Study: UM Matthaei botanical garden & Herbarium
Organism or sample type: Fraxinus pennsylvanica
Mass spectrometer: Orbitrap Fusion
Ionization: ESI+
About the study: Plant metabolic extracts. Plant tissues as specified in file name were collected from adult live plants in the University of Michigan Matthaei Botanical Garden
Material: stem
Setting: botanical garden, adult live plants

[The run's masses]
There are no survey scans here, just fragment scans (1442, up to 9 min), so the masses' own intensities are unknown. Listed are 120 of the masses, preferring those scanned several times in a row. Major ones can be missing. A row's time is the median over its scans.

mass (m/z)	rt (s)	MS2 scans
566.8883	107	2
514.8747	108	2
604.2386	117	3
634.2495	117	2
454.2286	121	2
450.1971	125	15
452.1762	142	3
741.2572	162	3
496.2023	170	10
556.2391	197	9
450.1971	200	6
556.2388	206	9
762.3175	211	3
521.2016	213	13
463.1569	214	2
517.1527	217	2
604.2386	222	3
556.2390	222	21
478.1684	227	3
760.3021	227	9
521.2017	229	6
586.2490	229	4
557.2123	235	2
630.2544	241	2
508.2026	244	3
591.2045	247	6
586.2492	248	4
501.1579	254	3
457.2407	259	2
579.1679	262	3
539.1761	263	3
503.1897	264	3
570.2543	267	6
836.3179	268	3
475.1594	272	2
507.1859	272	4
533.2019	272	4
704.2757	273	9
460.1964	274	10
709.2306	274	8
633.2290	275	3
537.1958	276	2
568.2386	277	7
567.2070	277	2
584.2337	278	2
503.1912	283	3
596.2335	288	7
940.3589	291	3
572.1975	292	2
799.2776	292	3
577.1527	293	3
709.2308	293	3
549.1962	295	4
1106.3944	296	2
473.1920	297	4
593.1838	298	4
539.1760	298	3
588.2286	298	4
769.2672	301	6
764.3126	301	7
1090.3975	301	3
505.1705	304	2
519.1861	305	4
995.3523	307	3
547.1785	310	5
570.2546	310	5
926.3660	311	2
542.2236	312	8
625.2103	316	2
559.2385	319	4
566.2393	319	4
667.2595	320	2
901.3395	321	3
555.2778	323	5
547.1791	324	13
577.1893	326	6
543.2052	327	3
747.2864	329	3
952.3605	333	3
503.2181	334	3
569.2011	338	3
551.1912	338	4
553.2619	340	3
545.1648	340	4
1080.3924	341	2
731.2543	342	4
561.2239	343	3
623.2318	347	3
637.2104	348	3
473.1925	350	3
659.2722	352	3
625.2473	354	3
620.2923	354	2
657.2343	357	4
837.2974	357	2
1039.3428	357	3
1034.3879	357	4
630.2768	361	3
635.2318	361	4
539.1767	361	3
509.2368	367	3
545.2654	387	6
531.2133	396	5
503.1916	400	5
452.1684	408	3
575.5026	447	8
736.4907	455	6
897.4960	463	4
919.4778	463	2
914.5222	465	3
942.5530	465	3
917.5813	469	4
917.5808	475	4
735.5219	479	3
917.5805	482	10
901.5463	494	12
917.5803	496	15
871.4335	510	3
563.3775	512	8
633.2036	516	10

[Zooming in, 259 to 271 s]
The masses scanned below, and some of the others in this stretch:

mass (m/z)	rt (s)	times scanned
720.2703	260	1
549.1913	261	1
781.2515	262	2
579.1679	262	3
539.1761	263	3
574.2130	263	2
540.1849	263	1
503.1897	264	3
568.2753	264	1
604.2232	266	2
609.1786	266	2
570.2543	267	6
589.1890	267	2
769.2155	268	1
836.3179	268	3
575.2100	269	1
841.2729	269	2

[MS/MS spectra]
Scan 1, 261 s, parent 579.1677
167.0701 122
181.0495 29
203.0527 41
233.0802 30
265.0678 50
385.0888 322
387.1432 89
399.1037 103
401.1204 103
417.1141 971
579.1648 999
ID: Ion C25H32NaO14+, likely [M+Na]+ of C25H32O14; structure open. Class: Prenol lipids.
Peaks:
- 579.1648: C25H32NaO14+ precursor
- 417.1141: C19H22NaO9+
- 401.1204: C19H22NaO8+
- 399.1037: C19H20NaO8+
- 387.1432: C21H23O7+
- 385.0888: C18H18NaO8+
- 265.0678: C11H14NaO6+
- 203.0527: C6H12NaO6+
- 167.0701: C9H11O3+
Chance of each structure for C25H32O14 [M+Na]+:
- CC=C1C(OC2OC(CO)C(O)C(O)C2O)OC=C(C(=O)OC)C1CC(=O)OCC(O)c1ccc(O)c(O)c1: 0.09
- 10-Hydroxyoleuropein, COC(=O)C1=COC(OC2OC(CO)C(O)C(O)C2O)C(=CCO)C1CC(=O)OCCc1ccc(O)c(O)c1: 0.09
- other: 0.82

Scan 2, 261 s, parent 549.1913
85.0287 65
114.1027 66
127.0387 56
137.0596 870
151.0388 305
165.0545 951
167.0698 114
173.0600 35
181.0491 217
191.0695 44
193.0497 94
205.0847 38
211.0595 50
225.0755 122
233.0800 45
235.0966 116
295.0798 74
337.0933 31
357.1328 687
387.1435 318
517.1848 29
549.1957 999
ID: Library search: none. No confident formula. Low-mass fragments fit 127.0387 C6H7O3+, 114.1027 C5H12N3+, 85.0287 C4H5O2+.

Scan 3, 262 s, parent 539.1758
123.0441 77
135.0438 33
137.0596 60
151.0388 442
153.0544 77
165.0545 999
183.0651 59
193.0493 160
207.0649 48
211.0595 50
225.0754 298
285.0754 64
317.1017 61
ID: Composition C25H31O13+; not identified further. Class: Prenol lipids.
Peaks:
- 317.1017: C17H17O6+
- 285.0754: C16H13O5+
- 225.0754: C11H13O5+
- 211.0595: C10H11O5+
- 207.0649: C11H11O4+
- 193.0493: C10H9O4+
- 183.0651: C9H11O4+
- 165.0545: C9H9O3+
- 153.0544: C8H9O3+
- 151.0388: C8H7O3+
- 137.0596: C8H9O2+
- 123.0441: C7H7O2+

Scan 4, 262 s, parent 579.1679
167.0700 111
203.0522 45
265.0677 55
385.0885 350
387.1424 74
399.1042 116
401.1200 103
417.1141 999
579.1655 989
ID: Ion C25H32NaO14+, likely [M+Na]+ of C25H32O14; structure open. Class: Prenol lipids.
Peaks:
- 579.1655: C25H32NaO14+ precursor
- 417.1141: C19H22NaO9+
- 401.1200: C19H22NaO8+
- 399.1042: C19H20NaO8+
- 385.0885: C18H18NaO8+
- 265.0677: C11H14NaO6+
- 203.0522: C6H12NaO6+
- 167.0700: C9H11O3+
Chance of each structure for C25H32O14 [M+Na]+:
- CC=C1C(OC2OC(CO)C(O)C(O)C2O)OC=C(C(=O)OC)C1CC(=O)OCC(O)c1ccc(O)c(O)c1: 0.09
- 10-Hydroxyoleuropein, COC(=O)C1=COC(OC2OC(CO)C(O)C(O)C2O)C(=CCO)C1CC(=O)OCCc1ccc(O)c(O)c1: 0.09
- other: 0.82

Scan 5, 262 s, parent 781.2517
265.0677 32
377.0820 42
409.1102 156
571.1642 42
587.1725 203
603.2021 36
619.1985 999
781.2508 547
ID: [M+Na]+ of C34H46O19; a weak lead is (not validated), CC=C1C(OC2OC(CO)C(O)C(O)C2O)OC=C(C(=O)OC)C1CC(=O)OCC1OC(Oc2c(OC)cc(C=CCO)cc2OC)C(O)C(O)C1O or something close to it.
Peaks:
- 781.2508: C34H46NaO19+ precursor
- 619.1985: C28H36NaO14+
- 587.1725: C27H32NaO13+
- 409.1102: C17H22NaO10+

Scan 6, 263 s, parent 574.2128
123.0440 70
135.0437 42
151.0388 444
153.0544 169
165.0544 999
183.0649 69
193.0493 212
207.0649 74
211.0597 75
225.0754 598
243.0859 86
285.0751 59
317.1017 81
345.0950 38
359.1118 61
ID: Comes out with scan 1, and the two masses fit one molecule, C25H32O14, as [M+Na]+ there and [M+NH4]+ here. [M+NH4]+ of C25H32O14; a weak lead is CC=C1C(OC2OC(CO)C(O)C(O)C2O)OC=C(C(=O)OC)C1CC(=O)OCC(O)c1ccc(O)c(O)c1 or something close to it.
Peaks:
- 317.1017: C17H17O6+
- 285.0751: C16H13O5+
- 243.0859: C11H15O6+
- 225.0754: C11H13O5+
- 211.0597: C10H11O5+
- 207.0649: C11H11O4+
- 193.0493: C10H9O4+
- 183.0649: C9H11O4+
- 165.0544: C9H9O3+
- 153.0544: C8H9O3+
- 151.0388: C8H7O3+
- 135.0437: C8H7O2+
- 123.0440: C7H7O2+
Chance of each structure for C25H32O14 [M+NH4]+:
- CC=C1C(OC2OC(CO)C(O)C(O)C2O)OC=C(C(=O)OC)C1CC(=O)OCC(O)c1ccc(O)c(O)c1: 0.33
- other: 0.67

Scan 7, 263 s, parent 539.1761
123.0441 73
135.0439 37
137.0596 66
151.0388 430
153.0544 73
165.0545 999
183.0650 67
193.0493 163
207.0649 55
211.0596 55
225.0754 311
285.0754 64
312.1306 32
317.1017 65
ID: Comes out with scan 6, and together they fit one molecule, C25H32O14, as [M+NH4]+ there and [M+H-H2O]+ here. The ion is then C25H31O13+.
Peaks:
- 317.1017: C17H17O6+
- 285.0754: C16H13O5+
- 225.0754: C11H13O5+
- 211.0596: C10H11O5+
- 207.0649: C11H11O4+
- 193.0493: C10H9O4+
- 183.0650: C9H11O4+
- 165.0545: C9H9O3+
- 153.0544: C8H9O3+
- 151.0388: C8H7O3+
- 137.0596: C8H9O2+
- 123.0441: C7H7O2+

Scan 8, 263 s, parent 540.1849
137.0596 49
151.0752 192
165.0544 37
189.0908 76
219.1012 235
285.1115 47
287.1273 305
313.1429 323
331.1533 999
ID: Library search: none. Tentative formulas, best first: C28H30NO10+, score 0.13.

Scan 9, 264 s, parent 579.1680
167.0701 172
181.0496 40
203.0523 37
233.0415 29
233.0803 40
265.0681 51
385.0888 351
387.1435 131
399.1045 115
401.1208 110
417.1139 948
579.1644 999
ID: Comes out with scan 6, and together they fit one molecule, C25H32O14, as [M+NH4]+ there and [M+Na]+ here. The ion is then C25H32NaO14+.
Peaks:
- 579.1644: C25H32NaO14+ precursor
- 417.1139: C19H22NaO9+
- 401.1208: C19H22NaO8+
- 399.1045: C19H20NaO8+
- 387.1435: C21H23O7+
- 385.0888: C18H18NaO8+
- 265.0681: C11H14NaO6+
- 233.0803: C13H13O4+
- 181.0496: C9H9O4+
- 167.0701: C9H11O3+
Chance of each structure for C25H32O14 [M+Na]+:
- CC=C1C(OC2OC(CO)C(O)C(O)C2O)OC=C(C(=O)OC)C1CC(=O)OCC(O)c1ccc(O)c(O)c1: 0.09
- 10-Hydroxyoleuropein, COC(=O)C1=COC(OC2OC(CO)C(O)C(O)C2O)C(=CCO)C1CC(=O)OCCc1ccc(O)c(O)c1: 0.09
- other: 0.82

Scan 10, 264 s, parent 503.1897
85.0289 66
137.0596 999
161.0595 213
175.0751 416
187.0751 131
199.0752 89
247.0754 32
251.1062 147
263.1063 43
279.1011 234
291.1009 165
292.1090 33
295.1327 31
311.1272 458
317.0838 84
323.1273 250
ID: Composition C26H31O10+; not identified further.
Peaks:
- 323.1273: C20H19O4+
- 311.1272: C19H19O4+
- 291.1009: C19H15O3+
- 279.1011: C18H15O3+
- 263.1063: C18H15O2+
- 251.1062: C17H15O2+
- 199.0752: C13H11O2+
- 187.0751: C12H11O2+
- 175.0751: C11H11O2+
- 161.0595: C10H9O2+
- 137.0596: C8H9O2+
- 85.0289: C4H5O2+

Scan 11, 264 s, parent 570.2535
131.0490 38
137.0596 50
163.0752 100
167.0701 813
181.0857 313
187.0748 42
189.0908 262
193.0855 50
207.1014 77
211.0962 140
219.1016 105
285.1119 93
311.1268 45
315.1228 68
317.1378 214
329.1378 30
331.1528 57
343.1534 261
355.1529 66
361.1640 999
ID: [M+NH4]+ of C27H36O12; a weak lead is COc1cc(C2Oc3c(OC)cc(CCCO)cc3C2COC2OC(CO)C(O)C(O)C2O)cc(OC)c1O or something close to it. Class: 2-arylbenzofuran flavonoids.
Peaks:
- 361.1640: C20H25O6+
- 343.1534: C20H23O5+
- 331.1528: C19H23O5+
- 317.1378: C18H21O5+
- 315.1228: C18H19O5+
- 311.1268: C19H19O4+
- 285.1119: C17H17O4+
- 219.1016: C13H15O3+
- 211.0962: C11H15O4+
- 207.1014: C12H15O3+
- 193.0855: C11H13O3+
- 189.0908: C12H13O2+
- 187.0748: C12H11O2+
- 181.0857: C10H13O3+
- 167.0701: C9H11O3+
- 163.0752: C10H11O2+
- 137.0596: C8H9O2+

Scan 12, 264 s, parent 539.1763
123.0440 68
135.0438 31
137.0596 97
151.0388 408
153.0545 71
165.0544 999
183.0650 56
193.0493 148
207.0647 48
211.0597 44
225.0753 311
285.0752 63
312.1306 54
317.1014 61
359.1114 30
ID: Elutes with scan 6, and together they fit one molecule, C25H32O14, as [M+NH4]+ there and [M+H-H2O]+ here. The ion is then C25H31O13+.
Peaks:
- 317.1014: C17H17O6+
- 285.0752: C16H13O5+
- 225.0753: C11H13O5+
- 211.0597: C10H11O5+
- 207.0647: C11H11O4+
- 193.0493: C10H9O4+
- 183.0650: C9H11O4+
- 165.0544: C9H9O3+
- 153.0545: C8H9O3+
- 151.0388: C8H7O3+
- 137.0596: C8H9O2+
- 123.0440: C7H7O2+

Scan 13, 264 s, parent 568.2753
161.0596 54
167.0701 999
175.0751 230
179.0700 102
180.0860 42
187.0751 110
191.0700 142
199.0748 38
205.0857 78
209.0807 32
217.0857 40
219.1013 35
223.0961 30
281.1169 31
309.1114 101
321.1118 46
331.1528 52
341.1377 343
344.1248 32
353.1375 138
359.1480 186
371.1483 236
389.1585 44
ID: Tentative composition C28H42NO11+.
Peaks:
- 389.1585: C21H25O7+
- 359.1480: C20H23O6+
- 331.1528: C19H23O5+
- 309.1114: C19H17O4+
- 217.0857: C13H13O3+
- 205.0857: C12H13O3+
- 191.0700: C11H11O3+
- 187.0751: C12H11O2+
- 180.0860: C6H14NO5+
- 179.0700: C10H11O3+
- 175.0751: C11H11O2+
- 167.0701: C9H11O3+
- 161.0596: C10H9O2+

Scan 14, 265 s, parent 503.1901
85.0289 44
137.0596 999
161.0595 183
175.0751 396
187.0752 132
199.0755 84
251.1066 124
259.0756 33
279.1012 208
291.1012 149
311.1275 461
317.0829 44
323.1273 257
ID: Composition C26H31O10+; not identified further.
Peaks:
- 323.1273: C20H19O4+
- 311.1275: C19H19O4+
- 291.1012: C19H15O3+
- 279.1012: C18H15O3+
- 251.1066: C17H15O2+
- 199.0755: C13H11O2+
- 187.0752: C12H11O2+
- 175.0751: C11H11O2+
- 161.0595: C10H9O2+
- 137.0596: C8H9O2+
- 85.0289: C4H5O2+

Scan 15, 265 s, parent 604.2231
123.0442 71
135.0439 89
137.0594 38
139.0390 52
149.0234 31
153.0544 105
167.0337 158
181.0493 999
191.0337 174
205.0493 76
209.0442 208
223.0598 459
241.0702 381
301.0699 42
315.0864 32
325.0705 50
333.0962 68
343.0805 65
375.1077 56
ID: [M+NH4]+ of C26H34O15; a weak lead is COC(=O)C1=COC(OC2OC(CO)C(O)C(O)C2O)C(=CCO)C1CC(=O)OCC(OC)c1ccc(O)c(O)c1 or something close to it.
Peaks:
- 333.0962: C17H17O7+
- 325.0705: C18H13O6+
- 301.0699: C16H13O6+
- 241.0702: C11H13O6+
- 223.0598: C11H11O5+
- 209.0442: C10H9O5+
- 205.0493: C11H9O4+
- 191.0337: C10H7O4+
- 181.0493: C9H9O4+
- 167.0337: C8H7O4+
- 153.0544: C8H9O3+
- 139.0390: C7H7O3+
- 135.0439: C8H7O2+
- 123.0442: C7H7O2+
Chance of each structure for C26H34O15 [M+NH4]+:
- COC(=O)C1=COC(OC2OC(CO)C(O)C(O)C2O)C(=CCO)C1CC(=O)OCC(OC)c1ccc(O)c(O)c1: 0.11
- other: 0.89

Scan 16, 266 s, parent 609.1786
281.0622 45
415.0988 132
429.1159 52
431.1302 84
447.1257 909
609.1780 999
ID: Elutes with scan 15, and together they fit one molecule, C26H34O15, as [M+NH4]+ there and [M+Na]+ here. That would make the ion C26H34NaO15+.
Peaks:
- 609.1780: C26H34NaO15+ precursor
- 447.1257: C20H24NaO10+
- 431.1302: C20H24NaO9+
- 429.1159: C20H22NaO9+
- 415.0988: C19H20NaO9+
- 281.0622: C11H14NaO7+

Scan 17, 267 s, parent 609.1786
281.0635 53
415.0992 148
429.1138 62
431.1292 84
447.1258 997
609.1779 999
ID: Elutes with scan 15, and together they fit one molecule, C26H34O15, as [M+NH4]+ there and [M+Na]+ here. The ion is then C26H34NaO15+.
Peaks:
- 609.1779: C26H34NaO15+ precursor
- 447.1258: C20H24NaO10+
- 429.1138: C20H22NaO9+
- 415.0992: C19H20NaO9+
- 281.0635: C11H14NaO7+

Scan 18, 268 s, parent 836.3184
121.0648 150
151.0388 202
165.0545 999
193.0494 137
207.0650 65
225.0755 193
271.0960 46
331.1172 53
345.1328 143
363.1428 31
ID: Ion C36H54NO21+, likely [M+NH4]+ of C36H50O21; structure open. Class: Prenol lipids.
Peaks:
- 345.1328: C19H21O6+
- 331.1172: C18H19O6+
- 271.0960: C16H15O4+
- 225.0755: C11H13O5+
- 207.0650: C11H11O4+
- 193.0494: C10H9O4+
- 165.0545: C9H9O3+
- 151.0388: C8H7O3+
- 121.0648: C8H9O+

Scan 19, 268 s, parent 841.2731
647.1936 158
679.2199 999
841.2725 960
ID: Appears at about the same time as scan 18, and the two masses fit one molecule, C36H50O21, as [M+NH4]+ there and [M+Na]+ here. That would make the ion C36H50NaO21+.
Peaks:
- 841.2725: C36H50NaO21+ precursor
- 679.2199: C30H40NaO16+
- 647.1936: C29H36NaO15+

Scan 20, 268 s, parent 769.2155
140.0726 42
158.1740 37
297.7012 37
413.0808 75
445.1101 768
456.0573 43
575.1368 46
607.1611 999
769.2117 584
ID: Ion C32H42NaO20+, likely [M+Na]+ of C32H42O20; structure open. Class: Tannins.
Peaks:
- 769.2117: C32H42NaO20+ precursor
- 607.1611: C26H32NaO15+
- 575.1368: C25H28NaO14+
- 445.1101: C20H22NaO10+
Chance of each structure for C32H42O20 [M+Na]+:
- COC(=O)CC1C(C(=O)OC)=COC(OC2OC(CO)C(O)C(O)C2O)C1=CCOC(=O)c1ccc(OC2OC(CO)C(O)C(O)C2O)c(OC)c1 (in silico): 0.18
- other: 0.82

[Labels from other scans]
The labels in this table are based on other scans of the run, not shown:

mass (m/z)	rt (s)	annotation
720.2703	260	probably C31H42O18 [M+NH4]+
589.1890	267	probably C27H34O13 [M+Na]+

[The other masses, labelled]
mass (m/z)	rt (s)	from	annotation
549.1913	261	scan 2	not assigned
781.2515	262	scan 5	tentatively (not validated) or an isomer, C34H46O19 [M+Na]+
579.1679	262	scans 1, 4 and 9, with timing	probably [M+Na]+ of the molecule that gives 574.2130 (C25H32O14)
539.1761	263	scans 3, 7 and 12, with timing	probably [M+H-H2O]+ of the molecule that gives 574.2130 (C25H32O14)
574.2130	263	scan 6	tentatively CC=C1C(OC2OC(CO)C(O)C(O)C2O)OC=C(C(=O)OC)C1CC(=O)OCC(O)c1ccc(O)c(O)c1 or an isomer, C25H32O14 [M+NH4]+
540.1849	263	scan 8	not assigned
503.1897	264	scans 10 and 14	C26H31O10+
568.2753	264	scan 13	tentatively C28H42NO11+
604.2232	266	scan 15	tentatively COC(=O)C1=COC(OC2OC(CO)C(O)C(O)C2O)C(=CCO)C1CC(=O)OCC(OC)c1ccc(O)c(O)c1 or an isomer, C26H34O15 [M+NH4]+
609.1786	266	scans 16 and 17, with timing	probably [M+Na]+ of the molecule that gives 604.2232 (C26H34O15)
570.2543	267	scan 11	tentatively COc1cc(C2Oc3c(OC)cc(CCCO)cc3C2COC2OC(CO)C(O)C(O)C2O)cc(OC)c1O or an isomer, C27H36O12 [M+NH4]+
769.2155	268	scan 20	probably C32H42O20 [M+Na]+
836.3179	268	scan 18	probably C36H50O21 [M+NH4]+
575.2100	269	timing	probably [M+Na]+ of the molecule that gives 570.2543 (C27H36O12)
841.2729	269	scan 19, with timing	probably [M+Na]+ of the molecule that gives 836.3179 (C36H50O21)

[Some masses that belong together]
- At 263 s, 3 masses probably come from one molecule, tentatively CC=C1C(OC2OC(CO)C(O)C(O)C2O)OC=C(C(=O)OC)C1CC(=O)OCC(O)c1ccc(O)c(O)c1 or an isomer (C25H32O14): 574.2130 [M+NH4]+, 579.1679 [M+Na]+ and 539.1761 [M+H-H2O]+.
- At 266 s, 2 masses probably come from one molecule, tentatively COC(=O)C1=COC(OC2OC(CO)C(O)C(O)C2O)C(=CCO)C1CC(=O)OCC(OC)c1ccc(O)c(O)c1 or an isomer (C26H34O15): 604.2232 [M+NH4]+ and 609.1786 [M+Na]+.
- At 267 s, 2 masses probably come from one molecule, tentatively COc1cc(C2Oc3c(OC)cc(CCCO)cc3C2COC2OC(CO)C(O)C(O)C2O)cc(OC)c1O or an isomer (C27H36O12): 570.2543 [M+NH4]+ and 575.2100 [M+Na]+.
- At 268 s, 2 masses probably come from one molecule, C36H50O21: 836.3179 [M+NH4]+ and 841.2729 [M+Na]+.